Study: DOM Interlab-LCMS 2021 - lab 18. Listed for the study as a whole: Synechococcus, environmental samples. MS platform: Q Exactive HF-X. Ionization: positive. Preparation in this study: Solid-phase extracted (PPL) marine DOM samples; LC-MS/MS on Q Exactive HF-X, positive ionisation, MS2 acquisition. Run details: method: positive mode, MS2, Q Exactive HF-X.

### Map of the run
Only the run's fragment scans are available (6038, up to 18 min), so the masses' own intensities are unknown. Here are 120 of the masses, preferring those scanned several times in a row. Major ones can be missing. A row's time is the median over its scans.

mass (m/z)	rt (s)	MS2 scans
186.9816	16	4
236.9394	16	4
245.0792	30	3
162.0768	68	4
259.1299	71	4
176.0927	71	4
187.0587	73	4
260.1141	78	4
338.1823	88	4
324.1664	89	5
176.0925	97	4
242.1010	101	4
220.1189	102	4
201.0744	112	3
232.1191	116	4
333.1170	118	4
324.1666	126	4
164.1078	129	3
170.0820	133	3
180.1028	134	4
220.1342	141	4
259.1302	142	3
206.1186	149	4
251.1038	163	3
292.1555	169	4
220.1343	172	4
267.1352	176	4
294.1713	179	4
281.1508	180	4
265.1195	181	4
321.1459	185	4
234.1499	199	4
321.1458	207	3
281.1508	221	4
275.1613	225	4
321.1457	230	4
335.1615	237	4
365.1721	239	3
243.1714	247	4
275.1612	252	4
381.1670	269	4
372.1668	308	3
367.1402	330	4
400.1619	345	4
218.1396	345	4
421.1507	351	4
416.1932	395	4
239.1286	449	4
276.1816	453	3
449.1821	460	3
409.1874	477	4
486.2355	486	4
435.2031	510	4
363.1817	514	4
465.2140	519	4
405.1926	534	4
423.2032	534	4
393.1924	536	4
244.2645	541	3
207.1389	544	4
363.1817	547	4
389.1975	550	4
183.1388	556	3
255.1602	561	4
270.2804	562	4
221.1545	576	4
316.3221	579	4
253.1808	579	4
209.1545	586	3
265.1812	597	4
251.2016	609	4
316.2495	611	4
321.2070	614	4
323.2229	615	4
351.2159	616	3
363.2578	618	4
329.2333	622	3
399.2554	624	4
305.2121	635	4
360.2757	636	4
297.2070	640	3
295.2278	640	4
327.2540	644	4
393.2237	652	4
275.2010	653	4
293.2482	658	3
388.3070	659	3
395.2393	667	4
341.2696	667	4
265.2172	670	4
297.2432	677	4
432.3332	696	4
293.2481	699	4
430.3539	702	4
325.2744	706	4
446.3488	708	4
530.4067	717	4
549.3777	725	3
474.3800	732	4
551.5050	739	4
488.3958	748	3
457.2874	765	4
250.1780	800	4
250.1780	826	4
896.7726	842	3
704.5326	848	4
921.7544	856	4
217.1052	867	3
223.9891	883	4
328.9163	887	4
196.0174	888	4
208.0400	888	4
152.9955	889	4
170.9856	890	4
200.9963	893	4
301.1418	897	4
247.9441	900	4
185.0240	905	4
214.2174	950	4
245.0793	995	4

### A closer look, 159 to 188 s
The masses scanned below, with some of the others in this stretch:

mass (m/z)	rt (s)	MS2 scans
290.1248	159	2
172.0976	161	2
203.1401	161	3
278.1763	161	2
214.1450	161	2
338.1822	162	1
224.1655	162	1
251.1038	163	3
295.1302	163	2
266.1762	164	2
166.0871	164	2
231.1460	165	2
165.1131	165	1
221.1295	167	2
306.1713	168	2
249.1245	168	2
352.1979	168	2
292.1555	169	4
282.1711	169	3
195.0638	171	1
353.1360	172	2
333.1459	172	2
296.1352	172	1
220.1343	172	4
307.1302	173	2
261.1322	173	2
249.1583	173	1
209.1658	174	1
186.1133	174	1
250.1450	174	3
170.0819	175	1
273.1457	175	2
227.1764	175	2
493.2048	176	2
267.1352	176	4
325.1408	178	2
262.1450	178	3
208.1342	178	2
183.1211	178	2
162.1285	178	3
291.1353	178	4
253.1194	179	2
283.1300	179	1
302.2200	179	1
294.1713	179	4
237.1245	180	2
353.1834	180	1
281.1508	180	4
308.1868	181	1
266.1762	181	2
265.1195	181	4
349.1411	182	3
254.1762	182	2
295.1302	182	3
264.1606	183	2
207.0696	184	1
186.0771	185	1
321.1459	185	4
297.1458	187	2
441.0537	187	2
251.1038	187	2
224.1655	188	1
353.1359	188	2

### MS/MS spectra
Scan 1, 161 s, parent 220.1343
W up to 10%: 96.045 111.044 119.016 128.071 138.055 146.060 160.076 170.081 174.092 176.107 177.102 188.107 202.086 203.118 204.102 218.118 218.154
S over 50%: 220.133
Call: Best ion formula, uncertain: C13H18NO2+.
Peaks:
- 220.133: C13H18NO2+ (precursor)
- 204.102: C12H14NO2+ loss of CH4
- 188.107: C12H14NO+ loss of CH4O
- 176.107: C11H14NO+ loss of C2H4O
- 174.092: C11H12NO+ loss of C2H6O
- 160.076: C10H10NO+ loss of C3H8O
- 146.060: C9H8NO+ loss of C4H10O
- 138.055: C7H8NO2+ loss of C6H10
- 128.071: C6H10NO2+ loss of C7H8
- 111.044: C6H7O2+
- 96.045: C5H6NO+

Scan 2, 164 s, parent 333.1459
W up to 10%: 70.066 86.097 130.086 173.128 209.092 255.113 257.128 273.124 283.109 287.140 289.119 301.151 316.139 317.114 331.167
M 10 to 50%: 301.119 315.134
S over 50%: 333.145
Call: Ion formula C17H21N2O5+; adduct and structure open.
Peaks:
- 333.145: C17H21N2O5+ (precursor)
- 317.114: C16H17N2O5+ loss of CH4
- 315.134: C17H19N2O4+ loss of H2O
- 301.119: C16H17N2O4+ loss of CH4O
- 289.119: C15H17N2O4+ loss of C2H4O
- 287.140: C16H19N2O3+ loss of CH2O2
- 283.109: C16H15N2O3+
- 273.124: C15H17N2O3+ loss of C2H4O2
- 257.128: C15H17N2O2+ loss of C2H4O3
- 255.113: C15H15N2O2+ loss of C2H6O3
- 209.092: C10H13N2O3+
- 130.086: C6H12NO2+
- 86.097: C5H12N+
- 70.066: C4H8N+

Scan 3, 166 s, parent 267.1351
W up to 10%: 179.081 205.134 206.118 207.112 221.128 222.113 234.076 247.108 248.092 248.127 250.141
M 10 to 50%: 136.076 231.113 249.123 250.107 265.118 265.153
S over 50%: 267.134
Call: C13H19N2O4+; most likely C13H18N2O4 as [M+H]+. No structure assigned.
Peaks:
- 267.134: C13H19N2O4+ (precursor)
- 250.107: C13H16NO4+ loss of NH3
- 249.123: C13H17N2O3+ loss of H2O
- 231.113: C13H15N2O2+ loss of 2 H2O
- 222.113: C12H16NO3+ loss of CH3NO
- 221.128: C12H17N2O2+ loss of CH2O2
- 207.112: C11H15N2O2+ loss of C2H4O2
- 206.118: C12H16NO2+ loss of CH3NO2
- 205.134: C12H17N2O+ loss of CH2O3
- 179.081: C9H11N2O2+ loss of C4H8O2
- 136.076: C8H10NO+

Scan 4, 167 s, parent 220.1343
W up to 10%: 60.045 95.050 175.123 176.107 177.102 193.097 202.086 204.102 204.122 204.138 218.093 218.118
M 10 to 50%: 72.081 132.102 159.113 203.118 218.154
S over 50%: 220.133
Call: Ion formula C13H18NO2+; adduct and structure open. This scan alone may not settle the call.

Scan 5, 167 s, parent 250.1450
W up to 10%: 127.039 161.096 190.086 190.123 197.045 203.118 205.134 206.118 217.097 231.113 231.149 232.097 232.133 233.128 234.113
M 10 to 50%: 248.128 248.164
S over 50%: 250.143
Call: Best ion formula, uncertain: C14H20NO3+.

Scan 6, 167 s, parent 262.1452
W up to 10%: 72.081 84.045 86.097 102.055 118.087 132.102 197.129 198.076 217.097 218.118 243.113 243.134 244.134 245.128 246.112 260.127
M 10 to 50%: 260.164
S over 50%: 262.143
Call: Best ion formula, uncertain: C15H20NO3+. This scan alone may not settle the call.

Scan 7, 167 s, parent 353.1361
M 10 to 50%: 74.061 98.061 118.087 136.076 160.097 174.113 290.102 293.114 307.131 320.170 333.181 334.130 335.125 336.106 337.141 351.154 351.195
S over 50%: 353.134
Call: Ion formula C16H21N2O7+; adduct and structure open. This scan alone may not settle the call.
Peaks:
- 353.134: C16H21N2O7+ (precursor)
- 335.125: C16H19N2O6+ loss of H2O
- 307.131: C15H19N2O5+ loss of CH2O2
- 293.114: C14H17N2O5+ loss of C2H4O2
- 290.102: C15H16NO5+ loss of CH5NO2
- 174.113: C8H16NO3+
- 160.097: C7H14NO3+
- 136.076: C8H10NO+
- 118.087: C5H12NO2+
- 98.061: C5H8NO+
- 74.061: C3H8NO+

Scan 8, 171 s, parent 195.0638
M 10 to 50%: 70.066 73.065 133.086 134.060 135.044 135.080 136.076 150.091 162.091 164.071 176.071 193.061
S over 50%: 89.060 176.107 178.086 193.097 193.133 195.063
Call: Fragments with one fitting formula: 89.060 C4H9O2+, 73.065 C4H9O+. Possible markers: 89.060 (polyethylene glycol unit). No formula scored well. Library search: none.

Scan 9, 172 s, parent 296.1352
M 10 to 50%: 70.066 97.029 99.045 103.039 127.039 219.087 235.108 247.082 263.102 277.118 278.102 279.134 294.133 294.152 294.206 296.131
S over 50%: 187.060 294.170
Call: Fragments with one fitting formula: 103.039 C4H7O3+, 99.045 C5H7O2+, 70.066 C4H8N+. No formula scored well. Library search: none.

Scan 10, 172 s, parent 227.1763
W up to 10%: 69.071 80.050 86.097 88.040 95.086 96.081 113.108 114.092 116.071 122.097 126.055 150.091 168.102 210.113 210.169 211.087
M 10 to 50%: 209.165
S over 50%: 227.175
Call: Ion formula C12H23N2O2+; adduct and structure open. This scan alone may not settle the call.
Peaks:
- 227.175: C12H23N2O2+ (precursor)
- 209.165: C12H21N2O+ loss of H2O
- 168.102: C9H14NO2+ loss of C3H9N
- 150.091: C9H12NO+
- 126.055: C6H8NO2+
- 122.097: C8H12N+
- 116.071: C5H10NO2+
- 114.092: C6H12NO+
- 113.108: C6H13N2+
- 96.081: C6H10N+
- 95.086: C7H11+
- 88.040: C3H6NO2+
- 86.097: C5H12N+
- 80.050: C5H6N+
- 69.071: C5H9+

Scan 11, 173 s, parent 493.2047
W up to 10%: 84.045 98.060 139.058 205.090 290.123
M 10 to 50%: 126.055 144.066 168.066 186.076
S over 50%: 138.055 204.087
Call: C20H33N2O12+; most likely C20H32N2O12 as [M+H]+. No structure assigned.
Peaks:
- 290.123: C12H20NO7+
- 204.087: C8H14NO5+
- 186.076: C8H12NO4+
- 168.066: C8H10NO3+
- 144.066: C6H10NO3+
- 138.055: C7H8NO2+
- 126.055: C6H8NO2+
- 98.060: C5H8NO+
- 84.045: C4H6NO+

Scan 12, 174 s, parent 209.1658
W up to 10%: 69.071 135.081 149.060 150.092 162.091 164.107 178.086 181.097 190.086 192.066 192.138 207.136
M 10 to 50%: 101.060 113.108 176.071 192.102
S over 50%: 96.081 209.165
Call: Ion formula C12H21N2O+; adduct and structure open.
Peaks:
- 209.165: C12H21N2O+ (precursor)
- 192.138: C12H18NO+ loss of NH3
- 164.107: C10H14NO+ loss of C2H7N
- 150.092: C9H12NO+ loss of C3H9N
- 135.081: C9H11O+ loss of C3H10N2
- 113.108: C6H13N2+ loss of C6H8O
- 96.081: C6H10N+
- 69.071: C5H9+

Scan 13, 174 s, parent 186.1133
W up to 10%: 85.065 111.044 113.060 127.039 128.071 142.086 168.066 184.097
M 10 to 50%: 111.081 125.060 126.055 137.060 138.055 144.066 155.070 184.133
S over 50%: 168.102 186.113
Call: Ion formula C9H16NO3+; adduct and structure open.
Peaks:
- 186.113: C9H16NO3+ (precursor)
- 168.102: C9H14NO2+ loss of H2O
- 155.070: C8H11O3+ loss of CH5N
- 144.066: C6H10NO3+ loss of C3H6
- 142.086: C7H12NO2+ loss of C2H4O
- 138.055: C7H8NO2+
- 137.060: C8H9O2+
- 128.071: C6H10NO2+ loss of C3H6O
- 127.039: C6H7O3+ loss of C3H9N
- 126.055: C6H8NO2+ loss of C3H8O
- 125.060: C7H9O2+ loss of C2H7NO
- 113.060: C6H9O2+ loss of C3H7NO
- 111.081: C7H11O+ loss of C2H5NO2
- 111.044: C6H7O2+ loss of C3H9NO
- 85.065: C5H9O+

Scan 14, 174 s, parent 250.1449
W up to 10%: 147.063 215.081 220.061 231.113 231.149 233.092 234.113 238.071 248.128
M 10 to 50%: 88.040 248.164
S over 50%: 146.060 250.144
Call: Ion formula C14H20NO3+; adduct and structure open.
Peaks:
- 250.144: C14H20NO3+ (precursor)
- 146.060: C9H8NO+
- 88.040: C3H6NO2+

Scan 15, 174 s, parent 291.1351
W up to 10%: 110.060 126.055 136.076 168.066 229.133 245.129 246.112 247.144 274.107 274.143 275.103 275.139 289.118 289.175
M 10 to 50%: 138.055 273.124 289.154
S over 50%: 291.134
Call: Ion formula C15H19N2O4+; adduct and structure open.
Peaks:
- 291.134: C15H19N2O4+ (precursor)
- 275.103: C14H15N2O4+ loss of CH4
- 274.107: C15H16NO4+ loss of NH3
- 273.124: C15H17N2O3+ loss of H2O
- 247.144: C14H19N2O2+ loss of CO2
- 246.112: C14H16NO3+ loss of CH3NO
- 245.129: C14H17N2O2+ loss of CH2O2
- 229.133: C14H17N2O+ loss of CH2O3
- 168.066: C8H10NO3+
- 138.055: C7H8NO2+
- 136.076: C8H10NO+
- 126.055: C6H8NO2+
- 110.060: C6H8NO+

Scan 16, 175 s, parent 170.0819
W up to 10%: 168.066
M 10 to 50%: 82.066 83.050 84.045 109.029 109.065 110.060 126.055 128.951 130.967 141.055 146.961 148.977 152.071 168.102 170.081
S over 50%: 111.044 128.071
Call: Ion formula C8H12NO3+; adduct and structure open.
Peaks:
- 170.081: C8H12NO3+ (precursor)
- 152.071: C8H10NO2+ loss of H2O
- 141.055: C7H9O3+ loss of CH3N
- 128.071: C6H10NO2+ loss of C2H2O
- 126.055: C6H8NO2+ loss of C2H4O
- 111.044: C6H7O2+ loss of C2H5NO
- 110.060: C6H8NO+ loss of C2H4O2
- 109.065: C7H9O+ loss of CH3NO2
- 109.029: C6H5O2+ loss of C2H7NO
- 84.045: C4H6NO+ loss of C4H6O2
- 83.050: C5H7O+ loss of C3H5NO2
- 82.066: C5H8N+ loss of C3H4O3

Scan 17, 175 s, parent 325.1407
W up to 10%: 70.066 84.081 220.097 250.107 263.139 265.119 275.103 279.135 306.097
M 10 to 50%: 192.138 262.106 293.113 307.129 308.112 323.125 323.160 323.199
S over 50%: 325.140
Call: Ion formula C15H21N2O6+; adduct and structure open.
Peaks:
- 325.140: C15H21N2O6+ (precursor)
- 308.112: C15H18NO6+ loss of NH3
- 307.129: C15H19N2O5+ loss of H2O
- 293.113: C14H17N2O5+ loss of CH4O
- 279.135: C14H19N2O4+ loss of CH2O2
- 275.103: C14H15N2O4+
- 265.119: C13H17N2O4+ loss of C2H4O2
- 263.139: C14H19N2O3+ loss of CH2O3
- 262.106: C14H16NO4+ loss of CH5NO2
- 250.107: C13H16NO4+ loss of C2H5NO2
- 220.097: C12H14NO3+
- 192.138: C12H18NO+
- 84.081: C5H10N+
- 70.066: C4H8N+

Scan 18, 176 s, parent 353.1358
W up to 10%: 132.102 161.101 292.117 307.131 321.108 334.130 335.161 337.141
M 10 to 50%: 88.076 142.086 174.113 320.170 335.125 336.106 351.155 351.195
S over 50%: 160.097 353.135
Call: Ion formula C16H21N2O7+; adduct and structure open.
Peaks:
- 353.135: C16H21N2O7+ (precursor)
- 335.125: C16H19N2O6+ loss of H2O
- 321.108: C15H17N2O6+ loss of CH4O
- 307.131: C15H19N2O5+ loss of CH2O2
- 292.117: C15H18NO5+ loss of CH3NO2
- 174.113: C8H16NO3+
- 160.097: C7H14NO3+
- 142.086: C7H12NO2+
- 132.102: C6H14NO2+
- 88.076: C4H10NO+

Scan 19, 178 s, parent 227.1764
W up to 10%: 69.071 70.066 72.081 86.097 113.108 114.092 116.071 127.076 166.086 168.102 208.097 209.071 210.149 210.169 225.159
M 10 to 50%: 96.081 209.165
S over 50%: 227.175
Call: Ion formula C12H23N2O2+; adduct and structure open.
Peaks:
- 227.175: C12H23N2O2+ (precursor)
- 210.149: C12H20NO2+ loss of NH3
- 209.165: C12H21N2O+ loss of H2O
- 168.102: C9H14NO2+ loss of C3H9N
- 127.076: C7H11O2+
- 116.071: C5H10NO2+
- 114.092: C6H12NO+
- 113.108: C6H13N2+
- 96.081: C6H10N+
- 86.097: C5H12N+
- 72.081: C4H10N+
- 70.066: C4H8N+
- 69.071: C5H9+

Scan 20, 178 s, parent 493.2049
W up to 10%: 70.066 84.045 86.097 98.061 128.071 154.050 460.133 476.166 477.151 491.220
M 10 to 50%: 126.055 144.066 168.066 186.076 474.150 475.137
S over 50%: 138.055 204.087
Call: C20H33N2O12+; most likely C20H32N2O12 as [M+H]+. No structure assigned.
Peaks:
- 204.087: C8H14NO5+
- 186.076: C8H12NO4+
- 168.066: C8H10NO3+
- 154.050: C7H8NO3+
- 144.066: C6H10NO3+
- 138.055: C7H8NO2+
- 128.071: C6H10NO2+
- 126.055: C6H8NO2+
- 98.061: C5H8NO+
- 86.097: C5H12N+
- 84.045: C4H6NO+
- 70.066: C4H8N+

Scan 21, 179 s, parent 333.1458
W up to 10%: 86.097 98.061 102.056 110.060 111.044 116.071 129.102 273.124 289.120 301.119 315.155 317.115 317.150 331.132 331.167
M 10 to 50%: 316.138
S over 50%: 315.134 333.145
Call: Best ion formula, uncertain: C17H21N2O5+.
Peaks:
- 333.145: C17H21N2O5+ (precursor)
- 317.115: C16H17N2O5+ loss of CH4
- 315.134: C17H19N2O4+ loss of H2O
- 301.119: C16H17N2O4+ loss of CH4O
- 289.120: C15H17N2O4+ loss of C2H4O
- 273.124: C15H17N2O3+ loss of C2H4O2
- 129.102: C6H13N2O+
- 116.071: C5H10NO2+
- 111.044: C6H7O2+
- 110.060: C6H8NO+
- 102.056: C4H8NO2+
- 98.061: C5H8NO+
- 86.097: C5H12N+

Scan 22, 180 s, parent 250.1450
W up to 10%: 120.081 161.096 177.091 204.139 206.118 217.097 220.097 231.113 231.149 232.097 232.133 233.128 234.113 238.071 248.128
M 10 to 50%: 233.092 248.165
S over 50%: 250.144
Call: Best ion formula, uncertain: C14H20NO3+.

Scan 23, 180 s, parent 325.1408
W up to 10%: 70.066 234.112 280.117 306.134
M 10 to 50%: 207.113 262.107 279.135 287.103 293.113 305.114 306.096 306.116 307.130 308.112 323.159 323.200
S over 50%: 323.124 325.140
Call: Ion formula C15H21N2O6+; adduct and structure open.

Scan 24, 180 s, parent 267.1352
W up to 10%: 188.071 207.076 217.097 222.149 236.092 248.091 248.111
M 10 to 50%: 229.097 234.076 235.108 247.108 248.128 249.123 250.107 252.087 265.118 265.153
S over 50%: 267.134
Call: C13H19N2O4+; most likely C13H18N2O4 as [M+H]+. No structure assigned.

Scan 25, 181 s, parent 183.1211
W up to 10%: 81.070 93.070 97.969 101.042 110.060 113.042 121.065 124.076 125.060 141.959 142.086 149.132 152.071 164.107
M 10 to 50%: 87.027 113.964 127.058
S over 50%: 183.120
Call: Neutral losses: C4H8 to 127.058. Fragments with one fitting formula: 149.132 C11H17+, 93.070 C7H9+, 81.070 C6H9+. No formula scored well. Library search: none.

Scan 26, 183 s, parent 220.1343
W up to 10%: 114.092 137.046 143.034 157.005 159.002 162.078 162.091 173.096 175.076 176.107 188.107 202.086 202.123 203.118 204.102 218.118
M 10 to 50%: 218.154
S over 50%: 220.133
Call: Best ion formula, uncertain: C13H18NO2+. This scan alone may not settle the call.

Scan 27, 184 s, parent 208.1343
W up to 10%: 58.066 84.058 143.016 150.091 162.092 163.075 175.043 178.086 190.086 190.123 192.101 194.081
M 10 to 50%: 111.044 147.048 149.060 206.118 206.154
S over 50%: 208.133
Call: Best ion formula, uncertain: C12H18NO2+.

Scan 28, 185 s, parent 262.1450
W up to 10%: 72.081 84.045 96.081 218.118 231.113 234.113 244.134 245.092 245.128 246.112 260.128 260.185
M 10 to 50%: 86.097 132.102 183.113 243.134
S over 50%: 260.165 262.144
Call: Best ion formula, uncertain: C15H20NO3+. This spectrum alone may not be enough to confirm it.

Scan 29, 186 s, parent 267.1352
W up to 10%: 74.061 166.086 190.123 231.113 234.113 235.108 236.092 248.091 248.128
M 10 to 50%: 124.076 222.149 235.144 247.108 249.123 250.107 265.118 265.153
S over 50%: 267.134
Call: C13H19N2O4+; most likely C13H18N2O4 as [M+H]+. No structure assigned.
Peaks:
- 267.134: C13H19N2O4+ (precursor)
- 250.107: C13H16NO4+ loss of NH3
- 249.123: C13H17N2O3+ loss of H2O
- 236.092: C12H14NO4+ loss of CH5N
- 235.108: C12H15N2O3+ loss of CH4O
- 231.113: C13H15N2O2+ loss of 2 H2O
- 190.123: C12H16NO+ loss of CH3NO3
- 166.086: C9H12NO2+
- 124.076: C7H10NO+
- 74.061: C3H8NO+

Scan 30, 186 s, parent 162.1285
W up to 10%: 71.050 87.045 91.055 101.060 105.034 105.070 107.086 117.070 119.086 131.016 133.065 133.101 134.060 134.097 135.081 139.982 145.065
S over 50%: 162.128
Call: Best ion formula, uncertain: C11H16N+.

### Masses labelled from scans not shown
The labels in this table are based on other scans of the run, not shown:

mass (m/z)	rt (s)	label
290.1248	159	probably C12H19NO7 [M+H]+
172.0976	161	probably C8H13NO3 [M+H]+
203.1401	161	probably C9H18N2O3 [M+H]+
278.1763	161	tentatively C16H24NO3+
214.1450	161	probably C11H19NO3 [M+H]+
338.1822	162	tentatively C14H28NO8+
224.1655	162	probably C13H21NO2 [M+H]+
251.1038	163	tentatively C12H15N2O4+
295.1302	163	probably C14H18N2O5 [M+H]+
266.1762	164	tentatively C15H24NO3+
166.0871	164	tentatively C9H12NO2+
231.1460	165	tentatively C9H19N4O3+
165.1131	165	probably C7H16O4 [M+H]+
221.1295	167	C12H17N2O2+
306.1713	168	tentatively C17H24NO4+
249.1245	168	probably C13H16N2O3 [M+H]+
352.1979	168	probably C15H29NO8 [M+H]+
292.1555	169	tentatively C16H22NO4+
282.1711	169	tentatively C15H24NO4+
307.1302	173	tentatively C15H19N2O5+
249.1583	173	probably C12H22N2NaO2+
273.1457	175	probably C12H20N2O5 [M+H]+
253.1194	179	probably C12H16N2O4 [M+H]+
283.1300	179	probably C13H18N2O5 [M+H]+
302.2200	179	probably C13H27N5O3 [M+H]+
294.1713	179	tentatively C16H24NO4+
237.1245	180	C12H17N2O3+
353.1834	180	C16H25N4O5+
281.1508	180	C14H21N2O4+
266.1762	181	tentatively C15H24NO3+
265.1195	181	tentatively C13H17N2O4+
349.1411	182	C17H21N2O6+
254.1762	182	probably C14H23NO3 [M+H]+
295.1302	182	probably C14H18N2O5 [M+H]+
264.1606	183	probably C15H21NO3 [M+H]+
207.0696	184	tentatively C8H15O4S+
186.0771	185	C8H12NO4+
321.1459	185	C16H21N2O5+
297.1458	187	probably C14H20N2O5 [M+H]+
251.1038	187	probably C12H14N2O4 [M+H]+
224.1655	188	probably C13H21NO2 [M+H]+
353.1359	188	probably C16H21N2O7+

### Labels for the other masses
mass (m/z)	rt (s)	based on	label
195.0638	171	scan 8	not assigned
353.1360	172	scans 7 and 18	probably C16H21N2O7+
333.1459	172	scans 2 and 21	C17H21N2O5+
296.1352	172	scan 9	not assigned
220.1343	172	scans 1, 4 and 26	tentatively C13H18NO2+
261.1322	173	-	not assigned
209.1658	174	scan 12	C12H21N2O+
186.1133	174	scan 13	C9H16NO3+
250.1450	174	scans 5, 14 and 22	tentatively C14H20NO3+
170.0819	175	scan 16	C8H12NO3+
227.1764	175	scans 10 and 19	probably C12H23N2O2+
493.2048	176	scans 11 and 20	probably C20H32N2O12 [M+H]+
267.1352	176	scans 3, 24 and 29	probably C13H18N2O4 [M+H]+
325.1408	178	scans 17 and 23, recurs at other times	C15H21N2O6+ (perhaps background, or a peak's tail)
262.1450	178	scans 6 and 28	tentatively C15H20NO3+
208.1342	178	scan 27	tentatively C12H18NO2+
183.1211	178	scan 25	not assigned
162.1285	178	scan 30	tentatively C11H16N+
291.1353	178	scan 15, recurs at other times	C15H19N2O4+ (perhaps background, or a peak's tail)
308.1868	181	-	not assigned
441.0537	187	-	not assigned